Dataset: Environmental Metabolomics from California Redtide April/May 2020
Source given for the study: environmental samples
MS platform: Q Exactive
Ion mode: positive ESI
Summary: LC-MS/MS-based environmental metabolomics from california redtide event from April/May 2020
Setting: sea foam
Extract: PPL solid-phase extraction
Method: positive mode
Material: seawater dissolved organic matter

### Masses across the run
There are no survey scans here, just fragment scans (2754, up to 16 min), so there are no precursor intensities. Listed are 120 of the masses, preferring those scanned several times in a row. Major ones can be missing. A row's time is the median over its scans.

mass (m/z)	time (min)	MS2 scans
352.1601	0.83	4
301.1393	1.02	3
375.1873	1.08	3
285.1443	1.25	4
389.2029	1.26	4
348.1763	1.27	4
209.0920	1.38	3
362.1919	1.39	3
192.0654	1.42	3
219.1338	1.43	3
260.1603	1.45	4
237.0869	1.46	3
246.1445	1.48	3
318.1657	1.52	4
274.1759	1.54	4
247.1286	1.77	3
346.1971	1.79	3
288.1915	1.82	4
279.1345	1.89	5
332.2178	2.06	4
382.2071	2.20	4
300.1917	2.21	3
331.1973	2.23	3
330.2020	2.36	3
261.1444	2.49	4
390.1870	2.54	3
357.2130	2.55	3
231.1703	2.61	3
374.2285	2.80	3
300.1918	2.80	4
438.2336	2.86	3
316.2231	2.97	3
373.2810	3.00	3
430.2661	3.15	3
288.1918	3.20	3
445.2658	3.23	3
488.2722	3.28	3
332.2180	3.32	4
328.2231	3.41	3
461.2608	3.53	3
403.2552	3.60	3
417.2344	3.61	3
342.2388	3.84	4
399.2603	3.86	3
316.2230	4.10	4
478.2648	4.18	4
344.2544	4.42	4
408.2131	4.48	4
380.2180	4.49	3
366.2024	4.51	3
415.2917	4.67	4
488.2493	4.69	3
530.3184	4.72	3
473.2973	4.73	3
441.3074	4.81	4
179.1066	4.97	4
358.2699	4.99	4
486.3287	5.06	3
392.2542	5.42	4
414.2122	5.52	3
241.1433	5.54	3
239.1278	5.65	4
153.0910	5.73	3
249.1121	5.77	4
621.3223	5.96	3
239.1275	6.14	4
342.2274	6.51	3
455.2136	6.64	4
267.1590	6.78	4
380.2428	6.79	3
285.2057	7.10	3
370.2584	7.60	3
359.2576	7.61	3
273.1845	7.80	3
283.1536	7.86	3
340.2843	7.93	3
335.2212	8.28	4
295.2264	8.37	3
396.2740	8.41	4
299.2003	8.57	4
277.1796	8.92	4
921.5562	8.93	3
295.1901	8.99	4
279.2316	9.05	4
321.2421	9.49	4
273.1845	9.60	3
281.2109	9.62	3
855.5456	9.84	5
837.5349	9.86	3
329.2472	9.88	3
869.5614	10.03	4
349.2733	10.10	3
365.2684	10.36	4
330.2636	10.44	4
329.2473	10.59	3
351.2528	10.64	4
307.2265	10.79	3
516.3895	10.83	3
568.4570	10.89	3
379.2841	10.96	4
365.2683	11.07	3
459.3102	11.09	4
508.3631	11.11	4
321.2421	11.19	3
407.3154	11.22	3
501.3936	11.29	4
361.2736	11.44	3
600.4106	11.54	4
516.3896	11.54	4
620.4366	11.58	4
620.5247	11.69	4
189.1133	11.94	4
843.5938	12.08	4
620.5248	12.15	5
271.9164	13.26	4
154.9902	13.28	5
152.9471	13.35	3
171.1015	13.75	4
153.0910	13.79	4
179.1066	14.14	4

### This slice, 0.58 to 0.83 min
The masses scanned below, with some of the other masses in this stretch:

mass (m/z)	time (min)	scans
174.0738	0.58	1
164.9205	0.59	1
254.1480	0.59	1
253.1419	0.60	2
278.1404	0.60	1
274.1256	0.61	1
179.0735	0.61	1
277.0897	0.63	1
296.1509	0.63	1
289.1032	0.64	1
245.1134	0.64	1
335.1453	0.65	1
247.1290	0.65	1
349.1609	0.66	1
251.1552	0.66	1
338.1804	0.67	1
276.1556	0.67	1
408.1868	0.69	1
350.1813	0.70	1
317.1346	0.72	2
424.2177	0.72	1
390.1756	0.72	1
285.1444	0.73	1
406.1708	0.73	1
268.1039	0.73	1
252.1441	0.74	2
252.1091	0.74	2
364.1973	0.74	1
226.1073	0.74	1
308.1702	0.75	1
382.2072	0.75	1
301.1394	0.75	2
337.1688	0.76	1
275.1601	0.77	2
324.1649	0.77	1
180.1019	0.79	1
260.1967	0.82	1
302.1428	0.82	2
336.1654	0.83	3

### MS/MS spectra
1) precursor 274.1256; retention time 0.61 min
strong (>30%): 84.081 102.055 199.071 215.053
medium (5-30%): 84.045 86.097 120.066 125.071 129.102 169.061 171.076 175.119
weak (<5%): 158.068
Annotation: Tentative composition C10H21NNaO6+. Another ion of the same compound would help confirm this. (p = 0.55).
Peak formulas, by exact mass:
- 84.045 C4H6NO+
- 84.081 C5H10N+
- 86.097 C5H12N+
- 102.055 C4H8NO2+
- 120.066 C4H10NO3+
- 215.053 C7H12NaO6+ loss of C3H9N

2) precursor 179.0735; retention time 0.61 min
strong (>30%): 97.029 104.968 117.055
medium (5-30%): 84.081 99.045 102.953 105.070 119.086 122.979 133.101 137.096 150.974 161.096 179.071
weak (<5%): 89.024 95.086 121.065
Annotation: The ion is C7H15O3S+. This scan alone may not settle the call. (p = 0.94).
Peak formulas, by exact mass:
- 89.024 C3H5O3+ loss of C4H10S
- 95.086 C7H11+
- 97.029 C5H5O2+
- 99.045 C5H7O2+
- 117.055 C5H9O3+ loss of C2H6S

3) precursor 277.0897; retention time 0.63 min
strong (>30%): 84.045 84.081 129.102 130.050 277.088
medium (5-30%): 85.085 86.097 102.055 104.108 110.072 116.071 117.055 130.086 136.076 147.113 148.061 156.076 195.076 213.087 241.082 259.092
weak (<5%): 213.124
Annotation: Fragments with one fitting formula: 148.061 C5H10NO4+, 130.086 C6H12NO2+, 130.050 C5H8NO3+, 129.102 C6H13N2O+, 117.055 C5H9O3+, 116.071 C5H10NO2+, 110.072 C5H8N3+, 102.055 C4H8NO2+, 86.097 C5H12N+, 84.081 C5H10N+, 84.045 C4H6NO+. Possible markers: 110.072 (histidine immonium), 86.097 (leucine or isoleucine immonium), 84.081 (lysine or pipecolate immonium).

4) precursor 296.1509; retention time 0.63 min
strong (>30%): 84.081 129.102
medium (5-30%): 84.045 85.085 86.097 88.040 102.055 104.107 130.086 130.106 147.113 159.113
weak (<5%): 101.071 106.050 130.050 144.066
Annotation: Fragments with one fitting formula: 130.086 C6H12NO2+, 129.102 C6H13N2O+, 104.107 C5H14NO+, 102.055 C4H8NO2+, 88.040 C3H6NO2+, 86.097 C5H12N+, 84.081 C5H10N+, 84.045 C4H6NO+. Possible markers: 86.097 (leucine or isoleucine immonium), 84.081 (lysine or pipecolate immonium), 84.045 (glutamate or glutamine fragment).

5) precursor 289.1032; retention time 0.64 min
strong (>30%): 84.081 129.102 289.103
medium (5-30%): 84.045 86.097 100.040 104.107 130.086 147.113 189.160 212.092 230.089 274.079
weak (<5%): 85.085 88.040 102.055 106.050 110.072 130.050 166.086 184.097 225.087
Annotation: Candidate ion formulas, none certain: C11H17N2O7+, score 0.79; C12H21N2O2S2+, score 0.15. If right, neutral C11H16N2O7, [M+H]+. If C11H17N2O7+: assigned product ions: 225.087 C10H13N2O4+, 212.092 C10H14NO4+, 184.097 C9H14NO3+, 166.086 C9H12NO2+, 130.086 C6H12NO2+, 130.050 C5H8NO3+, 129.102 C6H13N2O+, 106.050 C3H8NO3+, 104.107 C5H14NO+, 102.055 C4H8NO2+, 100.040 C4H6NO2+, 88.040 C3H6NO2+, 86.097 C5H12N+, 84.081 C5H10N+, 84.045 C4H6NO+.

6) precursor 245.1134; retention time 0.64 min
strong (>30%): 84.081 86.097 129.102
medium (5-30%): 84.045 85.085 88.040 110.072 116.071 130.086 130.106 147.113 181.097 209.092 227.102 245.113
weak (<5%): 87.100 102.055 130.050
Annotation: [M+H]+ of C10H16N2O5; best candidate, uncertain: Palythine, COC1=C(NCC(=O)O)CC(O)(CO)CC1=N. (p = 0.64). Likely class: Carboxylic acids and derivatives. This scan alone may not settle the call.
Chance of each structure for C10H16N2O5 [M+H]+:
- Palythine, COC1=C(NCC(=O)O)CC(O)(CO)CC1=N (64%)
- other (36%)
Peak formulas, by exact mass:
- 84.045 C4H6NO+
- 84.081 C5H10N+
- 86.097 C5H12N+
- 88.040 C3H6NO2+
- 102.055 C4H8NO2+
- 116.071 C5H10NO2+
- 129.102 C6H13N2O+
- 130.050 C5H8NO3+
- 130.086 C6H12NO2+
- 147.113 C6H15N2O2+ loss of C4H2O3
- 181.097 C9H13N2O2+ loss of CH2O2 + H2O
- 209.092 C10H13N2O3+ loss of 2 H2O
- 227.102 C10H15N2O4+ loss of H2O
- 245.113 C10H17N2O5+ precursor

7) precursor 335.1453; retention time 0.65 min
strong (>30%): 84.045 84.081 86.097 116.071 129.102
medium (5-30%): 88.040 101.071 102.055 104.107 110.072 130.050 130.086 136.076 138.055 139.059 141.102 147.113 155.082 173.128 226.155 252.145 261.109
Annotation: Tentative composition C13H23N2O8+. Another ion of the same compound would help confirm this. (p = 0.51).
Peak formulas, by exact mass:
- 84.045 C4H6NO+
- 84.081 C5H10N+
- 86.097 C5H12N+
- 88.040 C3H6NO2+
- 101.071 C4H9N2O+
- 102.055 C4H8NO2+
- 104.107 C5H14NO+
- 116.071 C5H10NO2+
- 129.102 C6H13N2O+
- 130.050 C5H8NO3+
- 130.086 C6H12NO2+
- 136.076 C8H10NO+
- 138.055 C7H8NO2+
- 141.102 C7H13N2O+
- 147.113 C6H15N2O2+
- 155.082 C7H11N2O2+
- 173.128 C8H17N2O2+
- 252.145 C10H22NO6+ loss of C3HNO2
- 261.109 C10H17N2O6+ loss of C3H6O2

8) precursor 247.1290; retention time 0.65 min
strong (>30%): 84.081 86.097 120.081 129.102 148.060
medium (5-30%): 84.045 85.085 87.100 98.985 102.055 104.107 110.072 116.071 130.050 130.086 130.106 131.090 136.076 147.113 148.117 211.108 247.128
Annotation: C10H19N2O5+; most likely C10H18N2O5 as [M+H]+. No structure assigned. (p = 0.79). Likely class: Carboxylic acids and derivatives.
Peak formulas, by exact mass:
- 84.045 C4H6NO+
- 84.081 C5H10N+
- 86.097 C5H12N+
- 102.055 C4H8NO2+
- 104.107 C5H14NO+
- 116.071 C5H10NO2+
- 120.081 C8H10N+
- 129.102 C6H13N2O+
- 130.050 C5H8NO3+
- 130.086 C6H12NO2+
- 136.076 C8H10NO+
- 147.113 C6H15N2O2+
- 148.060 C5H10NO4+ loss of C5H9NO
- 211.108 C10H15N2O3+ loss of 2 H2O
- 247.128 C10H19N2O5+ precursor

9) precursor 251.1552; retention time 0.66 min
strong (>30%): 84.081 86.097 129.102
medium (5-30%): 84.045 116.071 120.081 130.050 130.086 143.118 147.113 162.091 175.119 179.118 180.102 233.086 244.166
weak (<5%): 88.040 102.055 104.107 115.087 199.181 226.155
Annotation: Fragments with one fitting formula: 147.113 C6H15N2O2+, 143.118 C7H15N2O+, 130.086 C6H12NO2+, 129.102 C6H13N2O+, 120.081 C8H10N+, 116.071 C5H10NO2+, 86.097 C5H12N+, 84.081 C5H10N+. Possible markers: 86.097 (leucine or isoleucine immonium), 84.081 (lysine or pipecolate immonium).

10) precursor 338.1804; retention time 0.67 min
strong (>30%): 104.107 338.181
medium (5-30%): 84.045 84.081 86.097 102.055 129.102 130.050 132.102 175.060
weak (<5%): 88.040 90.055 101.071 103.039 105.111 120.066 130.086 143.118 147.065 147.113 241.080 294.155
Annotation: Candidate ion formulas, none certain: C14H28NO8+, score 0.77. If C14H28NO8+: peaks explained: 294.155 C12H24NO7+, 175.060 C7H11O5+, 147.065 C6H11O4+, 103.039 C4H7O3+.

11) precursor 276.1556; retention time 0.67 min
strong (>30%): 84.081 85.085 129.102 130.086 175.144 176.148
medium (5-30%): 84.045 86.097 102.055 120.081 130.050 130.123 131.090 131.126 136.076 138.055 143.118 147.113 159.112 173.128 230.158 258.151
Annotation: Fragments with one fitting formula: 173.128 C8H17N2O2+, 147.113 C6H15N2O2+, 143.118 C7H15N2O+, 138.055 C7H8NO2+, 136.076 C8H10NO+, 130.123 C7H16NO+, 130.086 C6H12NO2+, 130.050 C5H8NO3+, 129.102 C6H13N2O+, 120.081 C8H10N+, 102.055 C4H8NO2+, 86.097 C5H12N+, 84.081 C5H10N+, 84.045 C4H6NO+. Possible markers: 86.097 (leucine or isoleucine immonium), 84.081 (lysine or pipecolate immonium), 84.045 (glutamate or glutamine fragment).

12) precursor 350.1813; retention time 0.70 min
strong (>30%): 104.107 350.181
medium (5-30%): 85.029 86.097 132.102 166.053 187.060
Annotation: Candidate ion formulas, none certain: C15H28NO8+, score 0.35; C16H32NO3S2+, score 0.09. Fragments with one fitting formula: 132.102 C6H14NO2+, 104.107 C5H14NO+, 86.097 C5H12N+, 85.029 C4H5O2+. Possible markers: 104.107 (choline).

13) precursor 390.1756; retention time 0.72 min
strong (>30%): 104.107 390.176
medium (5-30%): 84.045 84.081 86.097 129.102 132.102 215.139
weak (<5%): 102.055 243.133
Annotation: Tentative composition C17H28NO9+. (p = 0.57).
Peak formulas, by exact mass:
- 84.045 C4H6NO+
- 84.081 C5H10N+
- 86.097 C5H12N+
- 102.055 C4H8NO2+
- 104.107 C5H14NO+
- 132.102 C6H14NO2+
- 390.176 C17H28NO9+ precursor

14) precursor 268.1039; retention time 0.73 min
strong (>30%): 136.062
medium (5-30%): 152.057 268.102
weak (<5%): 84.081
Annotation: [M+H]+ of C10H13N5O4; best candidate, uncertain: Adenosine, Nc1ncnc2c1ncn2C1OC(CO)C(O)C1O. (p = 0.68). Likely class: Purine nucleosides.
Chance of each structure for C10H13N5O4 [M+H]+:
- Adenosine, Nc1ncnc2c1ncn2C1OC(CO)C(O)C1O (68%)
- other (32%)
Peak formulas, by exact mass:
- 84.081 C5H10N+
- 136.062 C5H6N5+
- 152.057 C5H6N5O+
- 268.102 C10H14N5O4+ precursor

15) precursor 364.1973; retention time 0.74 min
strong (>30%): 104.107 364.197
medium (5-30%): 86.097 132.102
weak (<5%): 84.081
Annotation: Candidate ion formulas, none certain: C16H30NO8+, score 0.12. Fragments with one fitting formula: 132.102 C6H14NO2+, 104.107 C5H14NO+, 86.097 C5H12N+. Possible markers: 104.107 (choline).

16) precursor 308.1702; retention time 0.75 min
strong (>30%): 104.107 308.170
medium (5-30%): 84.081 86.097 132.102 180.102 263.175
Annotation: Tentative composition C13H26NO7+. This spectrum alone may not be enough to confirm it. (p = 0.82).
Peak formulas, by exact mass:
- 180.102 C10H14NO2+
- 308.170 C13H26NO7+ precursor

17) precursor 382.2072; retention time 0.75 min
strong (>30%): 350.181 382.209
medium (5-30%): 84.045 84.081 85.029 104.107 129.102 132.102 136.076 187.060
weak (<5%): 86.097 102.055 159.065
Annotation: Candidate ion formulas, none certain: C16H32NO9+, score 0.83. If C16H32NO9+: assigned ions: 350.181 C15H28NO8+, 187.060 C8H11O5+, 159.065 C7H11O4+, 85.029 C4H5O2+. Losses from the precursor: CH4O to 350.181.

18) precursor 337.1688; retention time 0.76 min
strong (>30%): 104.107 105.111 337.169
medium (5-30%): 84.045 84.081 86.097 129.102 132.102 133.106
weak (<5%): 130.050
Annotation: Fragments with one fitting formula: 132.102 C6H14NO2+, 130.050 C5H8NO3+, 129.102 C6H13N2O+, 104.107 C5H14NO+, 86.097 C5H12N+, 84.081 C5H10N+, 84.045 C4H6NO+. Possible markers: 104.107 (choline), 84.081 (lysine or pipecolate immonium).

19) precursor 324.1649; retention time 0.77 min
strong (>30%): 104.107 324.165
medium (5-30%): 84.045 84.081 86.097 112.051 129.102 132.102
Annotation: [M+H]+ of C13H25NO8; best candidate, uncertain: NCCCCCOC1(C(=O)O)CC(O)C(O)C(C(O)CO)O1. (p = 0.56).
Chance of each structure for C13H25NO8 [M+H]+:
- NCCCCCOC1(C(=O)O)CC(O)C(O)C(C(O)CO)O1 (56%)
- other (44%)
Peak formulas, by exact mass:
- 84.045 C4H6NO+
- 84.081 C5H10N+
- 86.097 C5H12N+
- 104.107 C5H14NO+
- 132.102 C6H14NO2+
- 324.165 C13H26NO8+ precursor

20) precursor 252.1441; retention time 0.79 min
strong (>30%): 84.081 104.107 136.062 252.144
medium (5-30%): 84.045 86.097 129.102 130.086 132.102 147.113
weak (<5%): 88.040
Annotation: C10H22NO6+; most likely C10H22NO6 as [M]+. No structure assigned. This scan alone may not settle the call. (p = 0.74).
Chance of each structure for C10H22NO6 [M]+:
- C[N+](C)(C)CCOC(=O)C(O)C(O)C(O)CO (in silico) (14%)
- other (86%)
Peak formulas, by exact mass:
- 84.045 C4H6NO+
- 84.081 C5H10N+
- 86.097 C5H12N+
- 88.040 C3H6NO2+
- 104.107 C5H14NO+
- 130.086 C6H12NO2+
- 132.102 C6H14NO2+
- 252.144 C10H22NO6+ precursor

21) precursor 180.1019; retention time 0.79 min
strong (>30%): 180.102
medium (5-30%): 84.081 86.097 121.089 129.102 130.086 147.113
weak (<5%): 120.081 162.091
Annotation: The ion is C10H14NO2+. (p = 0.99).
Peak formulas, by exact mass:
- 84.081 C5H10N+ loss of C5H4O2
- 120.081 C8H10N+ loss of C2H4O2
- 130.086 C6H12NO2+ loss of C4H2
- 162.091 C10H12NO+ loss of H2O
- 180.102 C10H14NO2+ precursor

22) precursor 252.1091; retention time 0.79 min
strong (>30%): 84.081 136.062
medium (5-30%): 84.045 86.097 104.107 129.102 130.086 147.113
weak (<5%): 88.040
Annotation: [M+H]+ of C10H13N5O3; best candidate, uncertain: Deoxyadenosine, Nc1ncnc2c1ncn2C1CC(O)C(CO)O1. (p = 0.63).
Chance of each structure for C10H13N5O3 [M+H]+:
- Deoxyadenosine, Nc1ncnc2c1ncn2C1CC(O)C(CO)O1 (63%)
- cordycepin, Nc1ncnc2c1ncn2C1OC(CO)CC1O (4%)
- 5'-deoxyadenosine, CC1OC(n2cnc3c(N)ncnc32)C(O)C1O (3%)
- other (30%)
Peak formulas, by exact mass:
- 84.045 C4H6NO+
- 84.081 C5H10N+
- 88.040 C3H6NO2+
- 130.086 C6H12NO2+
- 136.062 C5H6N5+

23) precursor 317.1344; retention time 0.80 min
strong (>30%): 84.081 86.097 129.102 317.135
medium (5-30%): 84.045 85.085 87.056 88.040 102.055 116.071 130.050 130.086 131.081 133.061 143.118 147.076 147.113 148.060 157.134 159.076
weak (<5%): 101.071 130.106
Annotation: C13H21N2O7+; most likely C13H20N2O7 as [M+H]+. No structure assigned. This scan alone may not settle the call. (p = 0.83).
Peak formulas, by exact mass:
- 84.045 C4H6NO+
- 84.081 C5H10N+
- 86.097 C5H12N+
- 87.056 C3H7N2O+
- 88.040 C3H6NO2+
- 101.071 C4H9N2O+
- 102.055 C4H8NO2+
- 116.071 C5H10NO2+
- 129.102 C6H13N2O+
- 130.050 C5H8NO3+
- 130.086 C6H12NO2+
- 133.061 C4H9N2O3+
- 143.118 C7H15N2O+
- 147.076 C5H11N2O3+
- 147.113 C6H15N2O2+
- 148.060 C5H10NO4+
- 157.134 C8H17N2O+
- 159.076 C6H11N2O3+
- 317.135 C13H21N2O7+ precursor

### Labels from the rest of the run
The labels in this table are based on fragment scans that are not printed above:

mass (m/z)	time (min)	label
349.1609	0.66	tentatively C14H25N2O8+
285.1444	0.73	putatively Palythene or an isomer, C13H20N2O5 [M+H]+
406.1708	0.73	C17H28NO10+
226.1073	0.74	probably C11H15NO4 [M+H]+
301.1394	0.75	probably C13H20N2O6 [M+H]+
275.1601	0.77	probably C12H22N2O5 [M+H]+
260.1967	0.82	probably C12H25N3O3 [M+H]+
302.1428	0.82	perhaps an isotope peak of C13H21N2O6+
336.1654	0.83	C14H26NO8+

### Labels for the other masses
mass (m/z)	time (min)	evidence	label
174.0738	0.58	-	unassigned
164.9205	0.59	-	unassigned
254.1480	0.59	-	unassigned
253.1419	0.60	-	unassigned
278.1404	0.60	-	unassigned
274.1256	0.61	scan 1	tentatively C10H21NNaO6+
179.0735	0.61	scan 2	probably C7H15O3S+
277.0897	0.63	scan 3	unassigned
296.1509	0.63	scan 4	unassigned
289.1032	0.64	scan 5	unassigned
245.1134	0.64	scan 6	tentatively Palythine, C10H16N2O5 [M+H]+
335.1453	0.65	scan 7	tentatively C13H23N2O8+
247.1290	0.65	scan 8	probably C10H18N2O5 [M+H]+
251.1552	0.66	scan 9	unassigned
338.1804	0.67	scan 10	unassigned
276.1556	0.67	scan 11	unassigned
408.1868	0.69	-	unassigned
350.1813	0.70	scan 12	unassigned
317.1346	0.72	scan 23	probably C13H20N2O7 [M+H]+
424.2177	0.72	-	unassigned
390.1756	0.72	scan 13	tentatively C17H28NO9+
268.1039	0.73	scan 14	tentatively Adenosine, C10H13N5O4 [M+H]+
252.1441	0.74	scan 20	probably C10H22NO6 [M]+
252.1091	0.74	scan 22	tentatively Deoxyadenosine, C10H13N5O3 [M+H]+
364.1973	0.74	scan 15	unassigned
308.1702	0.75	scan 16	tentatively C13H26NO7+
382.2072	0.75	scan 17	unassigned
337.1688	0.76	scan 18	unassigned
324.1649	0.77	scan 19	tentatively NCCCCCOC1(C(=O)O)CC(O)C(O)C(C(O)CO)O1, C13H25NO8 [M+H]+
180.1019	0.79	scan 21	C10H14NO2+